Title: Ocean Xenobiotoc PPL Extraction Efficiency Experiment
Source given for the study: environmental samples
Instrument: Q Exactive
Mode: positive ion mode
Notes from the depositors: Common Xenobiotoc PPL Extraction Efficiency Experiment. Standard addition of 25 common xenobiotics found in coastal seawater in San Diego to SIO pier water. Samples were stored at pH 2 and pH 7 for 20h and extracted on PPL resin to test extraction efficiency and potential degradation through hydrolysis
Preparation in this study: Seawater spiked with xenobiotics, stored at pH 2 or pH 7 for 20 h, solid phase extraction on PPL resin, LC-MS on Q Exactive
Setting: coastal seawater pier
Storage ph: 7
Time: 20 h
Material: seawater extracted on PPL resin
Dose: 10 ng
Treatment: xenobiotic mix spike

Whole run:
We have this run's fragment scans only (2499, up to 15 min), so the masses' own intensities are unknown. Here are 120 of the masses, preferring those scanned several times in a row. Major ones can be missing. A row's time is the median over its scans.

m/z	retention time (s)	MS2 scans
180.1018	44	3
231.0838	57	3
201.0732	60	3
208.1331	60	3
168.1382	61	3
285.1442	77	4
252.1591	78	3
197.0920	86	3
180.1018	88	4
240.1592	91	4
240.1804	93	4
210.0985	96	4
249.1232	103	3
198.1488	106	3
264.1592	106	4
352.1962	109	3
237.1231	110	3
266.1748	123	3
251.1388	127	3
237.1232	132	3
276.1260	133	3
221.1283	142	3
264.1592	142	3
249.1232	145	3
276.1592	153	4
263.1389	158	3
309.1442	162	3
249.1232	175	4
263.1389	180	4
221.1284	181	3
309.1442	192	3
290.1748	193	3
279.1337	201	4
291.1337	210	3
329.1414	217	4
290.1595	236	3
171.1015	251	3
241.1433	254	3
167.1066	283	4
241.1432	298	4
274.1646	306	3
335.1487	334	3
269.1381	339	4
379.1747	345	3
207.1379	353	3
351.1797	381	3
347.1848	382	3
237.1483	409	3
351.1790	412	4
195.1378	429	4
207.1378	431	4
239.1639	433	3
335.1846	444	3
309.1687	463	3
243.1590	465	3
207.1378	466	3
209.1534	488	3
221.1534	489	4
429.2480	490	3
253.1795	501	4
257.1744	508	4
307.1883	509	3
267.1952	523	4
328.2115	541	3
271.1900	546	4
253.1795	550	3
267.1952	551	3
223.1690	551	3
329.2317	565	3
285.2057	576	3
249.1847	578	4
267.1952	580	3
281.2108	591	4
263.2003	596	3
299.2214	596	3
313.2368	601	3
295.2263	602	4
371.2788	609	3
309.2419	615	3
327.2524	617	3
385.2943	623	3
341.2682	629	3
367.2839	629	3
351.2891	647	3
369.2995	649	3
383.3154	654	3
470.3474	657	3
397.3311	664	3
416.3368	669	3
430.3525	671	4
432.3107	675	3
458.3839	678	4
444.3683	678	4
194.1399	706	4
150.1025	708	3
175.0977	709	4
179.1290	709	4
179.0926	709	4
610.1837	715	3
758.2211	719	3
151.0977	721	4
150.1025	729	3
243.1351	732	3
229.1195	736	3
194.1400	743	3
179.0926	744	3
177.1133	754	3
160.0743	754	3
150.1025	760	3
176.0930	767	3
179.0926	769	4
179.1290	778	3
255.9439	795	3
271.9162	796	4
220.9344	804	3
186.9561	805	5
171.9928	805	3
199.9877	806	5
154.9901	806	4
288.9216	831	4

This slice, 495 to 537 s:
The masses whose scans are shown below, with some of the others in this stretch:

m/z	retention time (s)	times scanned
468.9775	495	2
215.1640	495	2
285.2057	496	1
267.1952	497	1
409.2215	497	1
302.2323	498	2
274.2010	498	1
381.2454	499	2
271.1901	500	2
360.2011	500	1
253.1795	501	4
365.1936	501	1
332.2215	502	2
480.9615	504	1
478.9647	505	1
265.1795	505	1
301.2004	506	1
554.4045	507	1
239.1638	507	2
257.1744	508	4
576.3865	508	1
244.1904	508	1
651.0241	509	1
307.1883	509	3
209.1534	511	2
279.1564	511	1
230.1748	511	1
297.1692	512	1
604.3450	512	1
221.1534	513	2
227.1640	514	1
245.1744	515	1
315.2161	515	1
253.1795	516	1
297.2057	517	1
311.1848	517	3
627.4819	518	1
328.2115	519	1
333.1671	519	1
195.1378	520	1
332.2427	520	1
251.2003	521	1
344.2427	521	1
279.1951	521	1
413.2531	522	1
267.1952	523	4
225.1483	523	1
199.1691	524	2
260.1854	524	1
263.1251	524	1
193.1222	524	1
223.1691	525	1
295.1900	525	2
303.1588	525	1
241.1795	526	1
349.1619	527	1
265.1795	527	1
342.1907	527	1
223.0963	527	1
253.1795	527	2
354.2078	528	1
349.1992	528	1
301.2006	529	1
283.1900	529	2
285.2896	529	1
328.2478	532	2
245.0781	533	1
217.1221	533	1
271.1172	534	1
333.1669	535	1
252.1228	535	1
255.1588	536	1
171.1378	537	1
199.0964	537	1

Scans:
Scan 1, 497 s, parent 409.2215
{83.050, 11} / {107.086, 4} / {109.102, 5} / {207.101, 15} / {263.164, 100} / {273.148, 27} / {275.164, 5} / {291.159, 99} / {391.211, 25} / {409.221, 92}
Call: C22H33O7+; most likely C22H32O7 as [M+H]+. No structure assigned.
Peaks:
83.050 C5H7O+
107.086 C8H11+
109.102 C8H13+
207.101 C12H15O3+
263.164 C16H23O3+
273.148 C17H21O3+
275.164 C17H23O3+
291.159 C17H23O4+
409.221 C22H33O7+ (precursor)

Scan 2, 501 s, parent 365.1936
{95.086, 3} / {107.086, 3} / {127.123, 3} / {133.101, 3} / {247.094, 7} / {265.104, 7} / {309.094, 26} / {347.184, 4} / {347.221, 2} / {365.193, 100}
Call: Tentative composition C18H30NaO6+. Another ion of the same compound would help confirm this.

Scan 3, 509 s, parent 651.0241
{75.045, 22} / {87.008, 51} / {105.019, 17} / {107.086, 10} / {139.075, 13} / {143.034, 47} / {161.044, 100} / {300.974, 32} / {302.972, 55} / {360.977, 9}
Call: Low-mass fragments fit 143.034 C6H7O4+, 107.086 C8H11+, 105.019 C3H5O4+, 87.008 C3H3O3+, 75.045 C3H7O2+.

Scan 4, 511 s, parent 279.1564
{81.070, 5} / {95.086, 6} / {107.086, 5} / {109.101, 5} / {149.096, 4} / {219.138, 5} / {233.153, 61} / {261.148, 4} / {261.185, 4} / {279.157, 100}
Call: Composition C14H24NaO4+; not identified further. Another ion of the same compound would help confirm this.

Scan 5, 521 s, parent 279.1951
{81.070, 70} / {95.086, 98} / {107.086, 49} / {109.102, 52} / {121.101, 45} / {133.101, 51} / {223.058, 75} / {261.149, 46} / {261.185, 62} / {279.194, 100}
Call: Composition C17H27O3+; not identified further.
Peaks:
81.070 C6H9+
95.086 C7H11+
107.086 C8H11+
109.102 C8H13+
261.185 C17H25O2+
279.194 C17H27O3+ (precursor)

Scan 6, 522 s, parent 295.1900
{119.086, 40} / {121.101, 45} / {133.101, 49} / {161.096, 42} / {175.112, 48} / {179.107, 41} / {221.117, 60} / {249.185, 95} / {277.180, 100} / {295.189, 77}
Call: Neutral losses: H2O to 277.180, CH2O2 to 249.185. Low-mass fragments fit 161.096 C11H13O+, 119.086 C9H11+.

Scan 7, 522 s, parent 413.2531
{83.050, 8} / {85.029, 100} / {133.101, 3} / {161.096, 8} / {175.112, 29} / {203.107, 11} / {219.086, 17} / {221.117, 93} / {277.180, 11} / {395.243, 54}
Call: Tentative composition C22H37O7+.
Peaks:
83.050 C5H7O+
85.029 C4H5O2+
161.096 C11H13O+
175.112 C12H15O+
203.107 C13H15O2+
219.086 C9H15O6+
221.117 C13H17O3+
277.180 C17H25O3+
395.243 C22H35O6+

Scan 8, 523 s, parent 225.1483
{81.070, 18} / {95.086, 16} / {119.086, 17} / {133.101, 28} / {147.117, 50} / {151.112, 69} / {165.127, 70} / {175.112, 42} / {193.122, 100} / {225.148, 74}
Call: Composition C13H21O3+; not identified further.
Peaks:
81.070 C6H9+
95.086 C7H11+
119.086 C9H11+
147.117 C11H15+
151.112 C10H15O+
165.127 C11H17O+
175.112 C12H15O+
193.122 C12H17O2+
225.148 C13H21O3+ (precursor)

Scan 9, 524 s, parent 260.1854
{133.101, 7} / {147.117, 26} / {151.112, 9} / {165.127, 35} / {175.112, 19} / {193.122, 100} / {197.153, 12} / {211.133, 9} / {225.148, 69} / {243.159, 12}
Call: Composition C13H26NO4+; not identified further.
Peaks:
147.117 C11H15+
151.112 C10H15O+
165.127 C11H17O+
175.112 C12H15O+
193.122 C12H17O2+
197.153 C12H21O2+
211.133 C12H19O3+
225.148 C13H21O3+
243.159 C13H23O4+

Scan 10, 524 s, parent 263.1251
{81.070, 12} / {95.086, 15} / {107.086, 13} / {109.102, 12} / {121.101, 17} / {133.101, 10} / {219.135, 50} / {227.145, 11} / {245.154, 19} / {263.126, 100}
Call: Tentative composition C13H20NaO4+.
Peaks:
81.070 C6H9+
95.086 C7H11+
107.086 C8H11+
109.102 C8H13+
219.135 C12H20NaO2+
263.126 C13H20NaO4+ (precursor)

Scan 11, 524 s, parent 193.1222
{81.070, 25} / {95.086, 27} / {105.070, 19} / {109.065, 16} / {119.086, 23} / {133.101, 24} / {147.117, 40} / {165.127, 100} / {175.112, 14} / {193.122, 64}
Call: Composition C12H17O2+; not identified further.
Peaks:
81.070 C6H9+
95.086 C7H11+
105.070 C8H9+
109.065 C7H9O+
119.086 C9H11+
147.117 C11H15+
165.127 C11H17O+
175.112 C12H15O+
193.122 C12H17O2+ (precursor)

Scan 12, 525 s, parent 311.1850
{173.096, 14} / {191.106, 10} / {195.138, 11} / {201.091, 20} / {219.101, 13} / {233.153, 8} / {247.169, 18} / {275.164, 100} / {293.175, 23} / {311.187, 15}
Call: C17H27O5+; most likely C17H26O5 as [M+H]+. No structure assigned.
Peaks:
191.106 C12H15O2+
195.138 C12H19O2+
233.153 C15H21O2+
247.169 C16H23O2+
275.164 C17H23O3+
293.175 C17H25O4+
311.187 C17H27O5+ (precursor)

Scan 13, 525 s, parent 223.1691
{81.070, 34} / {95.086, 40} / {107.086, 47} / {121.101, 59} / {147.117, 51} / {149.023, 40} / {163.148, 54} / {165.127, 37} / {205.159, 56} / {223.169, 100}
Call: Composition C14H23O2+; not identified further.
Peaks:
81.070 C6H9+
95.086 C7H11+
107.086 C8H11+
147.117 C11H15+
163.148 C12H19+
165.127 C11H17O+
205.159 C14H21O+
223.169 C14H23O2+ (precursor)

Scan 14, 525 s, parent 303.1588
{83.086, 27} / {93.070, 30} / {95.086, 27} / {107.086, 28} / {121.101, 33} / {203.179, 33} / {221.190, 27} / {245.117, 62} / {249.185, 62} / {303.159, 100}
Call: Composition C18H23O4+; not identified further.
Peaks:
83.086 C6H11+
93.070 C7H9+
95.086 C7H11+
107.086 C8H11+
203.179 C15H23+
245.117 C15H17O3+
303.159 C18H23O4+ (precursor)

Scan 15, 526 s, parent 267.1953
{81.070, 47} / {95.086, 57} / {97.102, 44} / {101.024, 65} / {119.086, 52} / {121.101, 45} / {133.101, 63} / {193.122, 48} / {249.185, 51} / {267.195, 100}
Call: Composition C16H27O3+; not identified further.
Peaks:
81.070 C6H9+
95.086 C7H11+
97.102 C7H13+
101.024 C4H5O3+
119.086 C9H11+
193.122 C12H17O2+
249.185 C16H25O2+
267.195 C16H27O3+ (precursor)

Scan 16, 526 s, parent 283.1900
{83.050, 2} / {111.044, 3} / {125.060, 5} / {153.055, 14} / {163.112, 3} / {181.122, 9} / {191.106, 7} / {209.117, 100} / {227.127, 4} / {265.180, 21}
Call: Composition C16H27O4+; not identified further.
Peaks:
125.060 C7H9O2+
153.055 C8H9O3+
181.122 C11H17O2+
209.117 C12H17O3+
265.180 C16H25O3+

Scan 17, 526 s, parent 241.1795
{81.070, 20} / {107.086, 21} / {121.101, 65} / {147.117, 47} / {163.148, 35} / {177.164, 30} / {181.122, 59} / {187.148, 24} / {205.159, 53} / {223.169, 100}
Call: C14H25O3+; most likely C14H24O3 as [M+H]+. No structure assigned.
Peaks:
81.070 C6H9+
107.086 C8H11+
147.117 C11H15+
163.148 C12H19+
177.164 C13H21+
181.122 C11H17O2+
187.148 C14H19+
205.159 C14H21O+
223.169 C14H23O2+

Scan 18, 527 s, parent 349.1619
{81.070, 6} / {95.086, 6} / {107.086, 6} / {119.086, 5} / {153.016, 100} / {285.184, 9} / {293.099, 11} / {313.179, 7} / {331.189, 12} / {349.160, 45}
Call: C17H26NaO6+; most likely C17H26O6 as [M+Na]+. No structure assigned.
Peaks:
81.070 C6H9+
95.086 C7H11+
107.086 C8H11+
119.086 C9H11+
153.016 C5H6NaO4+
293.099 C13H18NaO6+
349.160 C17H26NaO6+ (precursor)

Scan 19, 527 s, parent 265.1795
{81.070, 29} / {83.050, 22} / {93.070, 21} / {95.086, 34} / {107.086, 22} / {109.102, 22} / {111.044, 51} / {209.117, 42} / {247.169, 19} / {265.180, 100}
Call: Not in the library, but it fragments like b-Caryophyllene oxide (C=C1CCC2OC2(C)CCC2C1CC2(C)C) offset by +43.9898 = +CO2. Ion C16H25O3+, neutral C16H24O3. The formula is firmer than the structure.
Peaks:
81.070 C6H9+
83.050 C5H7O+
93.070 C7H9+
95.086 C7H11+
107.086 C8H11+
109.102 C8H13+
111.044 C6H7O2+
209.117 C12H17O3+
247.169 C16H23O2+
265.180 C16H25O3+ (precursor)

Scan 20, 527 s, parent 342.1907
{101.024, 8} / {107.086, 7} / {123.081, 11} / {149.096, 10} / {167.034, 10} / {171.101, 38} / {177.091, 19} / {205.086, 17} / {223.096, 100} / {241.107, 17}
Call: C17H28NO6+; most likely C17H24O6 as [M+NH4]+. No structure assigned.
Peaks:
101.024 C4H5O3+
107.086 C8H11+
149.096 C10H13O+
167.034 C8H7O4+
171.101 C9H15O3+
177.091 C11H13O2+
223.096 C12H15O4+
241.107 C12H17O5+

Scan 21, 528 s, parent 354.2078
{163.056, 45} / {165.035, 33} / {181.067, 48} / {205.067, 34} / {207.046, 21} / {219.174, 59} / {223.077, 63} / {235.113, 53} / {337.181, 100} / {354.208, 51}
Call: Neutral losses: NH3 to 337.181.

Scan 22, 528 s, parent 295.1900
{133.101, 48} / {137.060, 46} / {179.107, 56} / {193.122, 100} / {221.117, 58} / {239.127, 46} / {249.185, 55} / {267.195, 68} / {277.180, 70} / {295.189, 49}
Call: Composition C17H27O4+; not identified further.
Peaks:
137.060 C8H9O2+
179.107 C11H15O2+
193.122 C12H17O2+
221.117 C13H17O3+
239.127 C13H19O4+
249.185 C16H25O2+
267.195 C16H27O3+
277.180 C17H25O3+
295.189 C17H27O4+ (precursor)

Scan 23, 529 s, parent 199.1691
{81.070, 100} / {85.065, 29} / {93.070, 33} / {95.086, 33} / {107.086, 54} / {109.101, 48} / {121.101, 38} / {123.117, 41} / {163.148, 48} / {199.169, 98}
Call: Composition C12H23O2+; not identified further.
Peaks:
81.070 C6H9+
85.065 C5H9O+
93.070 C7H9+
95.086 C7H11+
107.086 C8H11+
109.101 C8H13+
123.117 C9H15+
163.148 C12H19+
199.169 C12H23O2+ (precursor)

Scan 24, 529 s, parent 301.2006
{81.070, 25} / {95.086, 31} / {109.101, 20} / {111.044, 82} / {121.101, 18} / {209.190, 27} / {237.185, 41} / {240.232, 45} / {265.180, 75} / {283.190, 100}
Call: C16H29O5+; most likely C16H28O5 as [M+H]+. No structure assigned.
Candidates for C16H28O5 [M+H]+, with the chance of each:
3-oxohexadecanedioic acid, O=C(O)CCCCCCCCCCCCC(=O)CC(=O)O, p=13%
O=C(O)CCCCCCCCCCCC(=O)CCC(=O)O (in silico), p=5%
not listed, p=82%
Peaks:
81.070 C6H9+
95.086 C7H11+
109.101 C8H13+
111.044 C6H7O2+
209.190 C14H25O+
237.185 C15H25O2+
265.180 C16H25O3+
283.190 C16H27O4+

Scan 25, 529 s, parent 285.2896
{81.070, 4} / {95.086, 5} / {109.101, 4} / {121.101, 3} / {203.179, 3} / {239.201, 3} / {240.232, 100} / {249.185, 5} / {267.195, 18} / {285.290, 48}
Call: [M+H]+ of C17H36N2O; probably N-[3-(Dimethylamino)propyl]dodecanamide, CCCCCCCCCCCC(=O)NCCCN(C)C or a near isomer.
Peaks:
95.086 C7H11+
109.101 C8H13+
240.232 C15H30NO+
285.290 C17H37N2O+ (precursor)

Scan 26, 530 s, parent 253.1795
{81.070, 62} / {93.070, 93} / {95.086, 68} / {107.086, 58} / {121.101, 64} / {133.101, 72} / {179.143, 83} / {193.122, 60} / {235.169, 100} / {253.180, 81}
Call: Composition C15H25O3+; not identified further.
Peaks:
81.070 C6H9+
93.070 C7H9+
95.086 C7H11+
107.086 C8H11+
179.143 C12H19O+
193.122 C12H17O2+
235.169 C15H23O2+
253.180 C15H25O3+ (precursor)

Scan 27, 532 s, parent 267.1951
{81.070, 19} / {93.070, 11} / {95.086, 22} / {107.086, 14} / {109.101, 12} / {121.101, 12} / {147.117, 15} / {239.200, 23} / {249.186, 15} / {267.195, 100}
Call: Level 3: related to the [M+H]+ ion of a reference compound, CC1=C(CCC(C)CC(=O)O)C2(C)CCCC(C)(C)C2C(=O)C1, with -C4H6 (-54.0470 Da). Formula C16H26O3, [M+H]+. Treat the relationship as a lead only.
Peaks:
81.070 C6H9+
93.070 C7H9+
95.086 C7H11+
107.086 C8H11+
109.101 C8H13+
147.117 C11H15+
249.186 C16H25O2+
267.195 C16H27O3+ (precursor)

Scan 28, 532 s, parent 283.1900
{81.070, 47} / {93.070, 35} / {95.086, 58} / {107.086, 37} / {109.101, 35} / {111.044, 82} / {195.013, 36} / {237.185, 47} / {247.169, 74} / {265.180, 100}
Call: Appears at about the same time as scan 24, and the two masses fit one molecule, C16H28O5, as [M+H]+ there and [M+H-H2O]+ here. That would make the ion C16H27O4+.
Peaks:
81.070 C6H9+
93.070 C7H9+
95.086 C7H11+
107.086 C8H11+
109.101 C8H13+
111.044 C6H7O2+
237.185 C15H25O2+
247.169 C16H23O2+
265.180 C16H25O3+

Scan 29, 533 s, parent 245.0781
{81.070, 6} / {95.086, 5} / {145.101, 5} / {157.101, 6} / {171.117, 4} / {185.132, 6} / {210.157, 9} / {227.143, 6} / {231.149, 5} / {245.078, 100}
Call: Tentative composition C12H14NaO4+. A better scan would help confirm this.

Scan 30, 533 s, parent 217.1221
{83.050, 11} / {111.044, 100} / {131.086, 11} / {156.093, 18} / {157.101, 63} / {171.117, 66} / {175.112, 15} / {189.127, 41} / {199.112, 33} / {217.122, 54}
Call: Composition C14H17O2+; not identified further.
Peaks:
83.050 C5H7O+
111.044 C6H7O2+
131.086 C10H11+
156.093 C12H12+•
157.101 C12H13+
171.117 C13H15+
175.112 C12H15O+
189.127 C13H17O+
199.112 C14H15O+
217.122 C14H17O2+ (precursor)

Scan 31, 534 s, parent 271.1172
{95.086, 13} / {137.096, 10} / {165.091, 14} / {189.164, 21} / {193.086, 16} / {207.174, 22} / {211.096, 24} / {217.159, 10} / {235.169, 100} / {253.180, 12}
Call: Neutral losses: C2H4O2 to 211.096, C6H8O6 to 95.086. Low-mass fragments fit 137.096 C9H13O+, 95.086 C7H11+.

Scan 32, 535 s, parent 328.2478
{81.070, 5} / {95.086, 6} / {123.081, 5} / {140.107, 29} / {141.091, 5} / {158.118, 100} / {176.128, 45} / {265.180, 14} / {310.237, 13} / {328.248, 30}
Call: [M+H]+ of C18H33NO4; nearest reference CC(C)CC1NC(=O)CCCCCCCC(C)OC(=O)CC1O, or a close isomer.
Peaks:
140.107 C8H14NO+
158.118 C8H16NO2+
176.128 C8H18NO3+
310.237 C18H32NO3+
328.248 C18H34NO4+ (precursor)

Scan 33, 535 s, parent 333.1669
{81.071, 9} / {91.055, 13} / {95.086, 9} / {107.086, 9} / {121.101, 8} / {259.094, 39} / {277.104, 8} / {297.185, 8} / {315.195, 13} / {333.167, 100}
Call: C17H26NaO5+; most likely C17H26O5 as [M+Na]+. No structure assigned.
Peaks:
81.071 C6H9+
91.055 C7H7+
95.086 C7H11+
107.086 C8H11+
259.094 C13H16NaO4+
277.104 C13H18NaO5+
333.167 C17H26NaO5+ (precursor)

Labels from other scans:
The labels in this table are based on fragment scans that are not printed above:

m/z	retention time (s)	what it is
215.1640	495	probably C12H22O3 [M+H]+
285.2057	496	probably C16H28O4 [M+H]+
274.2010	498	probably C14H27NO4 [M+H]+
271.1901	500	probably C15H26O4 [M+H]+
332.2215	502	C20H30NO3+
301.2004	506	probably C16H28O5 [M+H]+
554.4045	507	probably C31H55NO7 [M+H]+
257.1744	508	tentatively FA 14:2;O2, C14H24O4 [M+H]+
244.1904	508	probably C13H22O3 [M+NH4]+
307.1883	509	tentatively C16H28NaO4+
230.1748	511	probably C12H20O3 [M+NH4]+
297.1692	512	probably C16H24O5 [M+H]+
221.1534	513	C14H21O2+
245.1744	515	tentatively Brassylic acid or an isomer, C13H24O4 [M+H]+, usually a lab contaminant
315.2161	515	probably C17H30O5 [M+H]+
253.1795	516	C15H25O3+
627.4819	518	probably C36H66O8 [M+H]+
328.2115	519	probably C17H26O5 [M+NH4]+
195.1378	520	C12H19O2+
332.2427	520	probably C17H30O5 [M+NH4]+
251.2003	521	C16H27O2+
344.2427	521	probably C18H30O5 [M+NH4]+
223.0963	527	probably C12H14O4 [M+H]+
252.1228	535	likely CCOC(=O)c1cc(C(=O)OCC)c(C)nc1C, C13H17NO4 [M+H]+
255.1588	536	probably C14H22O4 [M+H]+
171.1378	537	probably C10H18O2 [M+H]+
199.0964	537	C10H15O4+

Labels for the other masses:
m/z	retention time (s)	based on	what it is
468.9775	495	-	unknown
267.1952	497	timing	probably [M+H-H2O]+ of the molecule that gives 285.2057 (C16H28O4)
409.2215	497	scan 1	probably C22H32O7 [M+H]+
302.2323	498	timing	probably [M+NH4]+ of the molecule that gives 285.2057 (C16H28O4)
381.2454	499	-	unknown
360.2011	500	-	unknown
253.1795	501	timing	probably [M+H-H2O]+ of the molecule that gives 271.1901 (C15H26O4)
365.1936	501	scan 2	tentatively C18H30NaO6+
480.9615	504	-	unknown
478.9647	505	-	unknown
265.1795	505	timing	probably [M+H-2H2O]+ of the molecule that gives 301.2004 (C16H28O5)
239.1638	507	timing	probably [M+H-H2O]+ of the molecule that gives 257.1744 (tentatively FA 14:2;O2)
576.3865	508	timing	probably [M+Na]+ of the molecule that gives 554.4045 (C31H55NO7)
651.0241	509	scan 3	unknown
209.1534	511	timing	probably [M+H-2H2O]+ of the molecule that gives 245.1744 (tentatively Brassylic acid or an isomer), usually a lab contaminant
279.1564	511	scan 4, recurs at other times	probably C14H24NaO4+ (perhaps background, or a peak's tail)
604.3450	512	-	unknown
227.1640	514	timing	probably [M+H-H2O]+ of the molecule that gives 245.1744 (tentatively Brassylic acid or an isomer), usually a lab contaminant
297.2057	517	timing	probably [M+H-H2O]+ of the molecule that gives 315.2161 (C17H30O5)
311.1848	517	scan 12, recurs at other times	probably C17H26O5 [M+H]+ (perhaps background, or a peak's tail)
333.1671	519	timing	probably [M+Na]+ of the molecule that gives 328.2115 (C17H26O5)
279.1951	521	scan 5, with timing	probably [M+H-2H2O]+ of the molecule that gives 332.2427 (C17H30O5)
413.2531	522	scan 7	tentatively C22H37O7+
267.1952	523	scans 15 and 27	probably C16H26O3 [M+H]+
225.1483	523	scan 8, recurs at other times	C13H21O3+ (perhaps background, or a peak's tail)
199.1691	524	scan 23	C12H23O2+
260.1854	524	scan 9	C13H26NO4+
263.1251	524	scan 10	tentatively C13H20NaO4+
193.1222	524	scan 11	C12H17O2+
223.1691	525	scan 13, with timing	probably [M+H-H2O]+ of the molecule that gives 241.1795 (C14H24O3)
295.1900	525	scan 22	C17H27O4+
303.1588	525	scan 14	C18H23O4+
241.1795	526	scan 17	probably C14H24O3 [M+H]+
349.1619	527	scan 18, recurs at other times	probably C17H26O6 [M+Na]+ (perhaps background, or a peak's tail)
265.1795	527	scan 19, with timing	probably [M+H-2H2O]+ of the molecule that gives 301.2006 (C16H28O5)
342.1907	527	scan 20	probably C17H24O6 [M+NH4]+
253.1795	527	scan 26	C15H25O3+
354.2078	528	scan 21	unknown
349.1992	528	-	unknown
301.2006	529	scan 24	probably C16H28O5 [M+H]+
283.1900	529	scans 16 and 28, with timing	probably [M+H-H2O]+ of the molecule that gives 301.2006 (C16H28O5)
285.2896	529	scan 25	likely N-[3-(Dimethylamino)propyl]dodecanamide or an isomer, C17H36N2O [M+H]+, usually a lab contaminant
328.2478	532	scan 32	tentatively CC(C)CC1NC(=O)CCCCCCCC(C)OC(=O)CC1O or an isomer, C18H33NO4 [M+H]+
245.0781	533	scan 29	tentatively C12H14NaO4+
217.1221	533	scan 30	C14H17O2+
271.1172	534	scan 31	unknown
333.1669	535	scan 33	probably C17H26O5 [M+Na]+

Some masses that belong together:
- At 496 s, 3 masses probably come from one molecule, C16H28O4: 285.2057 [M+H]+, 302.2323 [M+NH4]+ and 267.1952 [M+H-H2O]+.
- At 500 s, 2 masses probably come from one molecule, C15H26O4: 271.1901 [M+H]+ and 253.1795 [M+H-H2O]+.
- At 506 s, 2 masses probably come from one molecule, C16H28O5: 301.2004 [M+H]+ and 265.1795 [M+H-2H2O]+.
- At 507 s, 2 masses probably come from one molecule, C31H55NO7: 554.4045 [M+H]+ and 576.3865 [M+Na]+.
- At 508 s, 2 masses probably come from one molecule, tentatively FA 14:2;O2 (C14H24O4): 257.1744 [M+H]+ and 239.1638 [M+H-H2O]+.
- At 515 s, 3 masses probably come from one molecule, tentatively Brassylic acid or an isomer (C13H24O4), usually a lab contaminant: 245.1744 [M+H]+, 227.1640 [M+H-H2O]+ and 209.1534 [M+H-2H2O]+.
- At 515 s, 2 masses probably come from one molecule, C17H30O5: 315.2161 [M+H]+ and 297.2057 [M+H-H2O]+.
- At 519 s, 2 masses probably come from one molecule, C17H26O5: 328.2115 [M+NH4]+ and 333.1671 [M+Na]+.
- At 520 s, 2 masses probably come from one molecule, C17H30O5: 332.2427 [M+NH4]+ and 279.1951 [M+H-2H2O]+.
- At 526 s, 2 masses probably come from one molecule, C14H24O3: 241.1795 [M+H]+ and 223.1691 [M+H-H2O]+.
- At 529 s, 3 masses probably come from one molecule, C16H28O5: 301.2006 [M+H]+, 283.1900 [M+H-H2O]+ and 265.1795 [M+H-2H2O]+.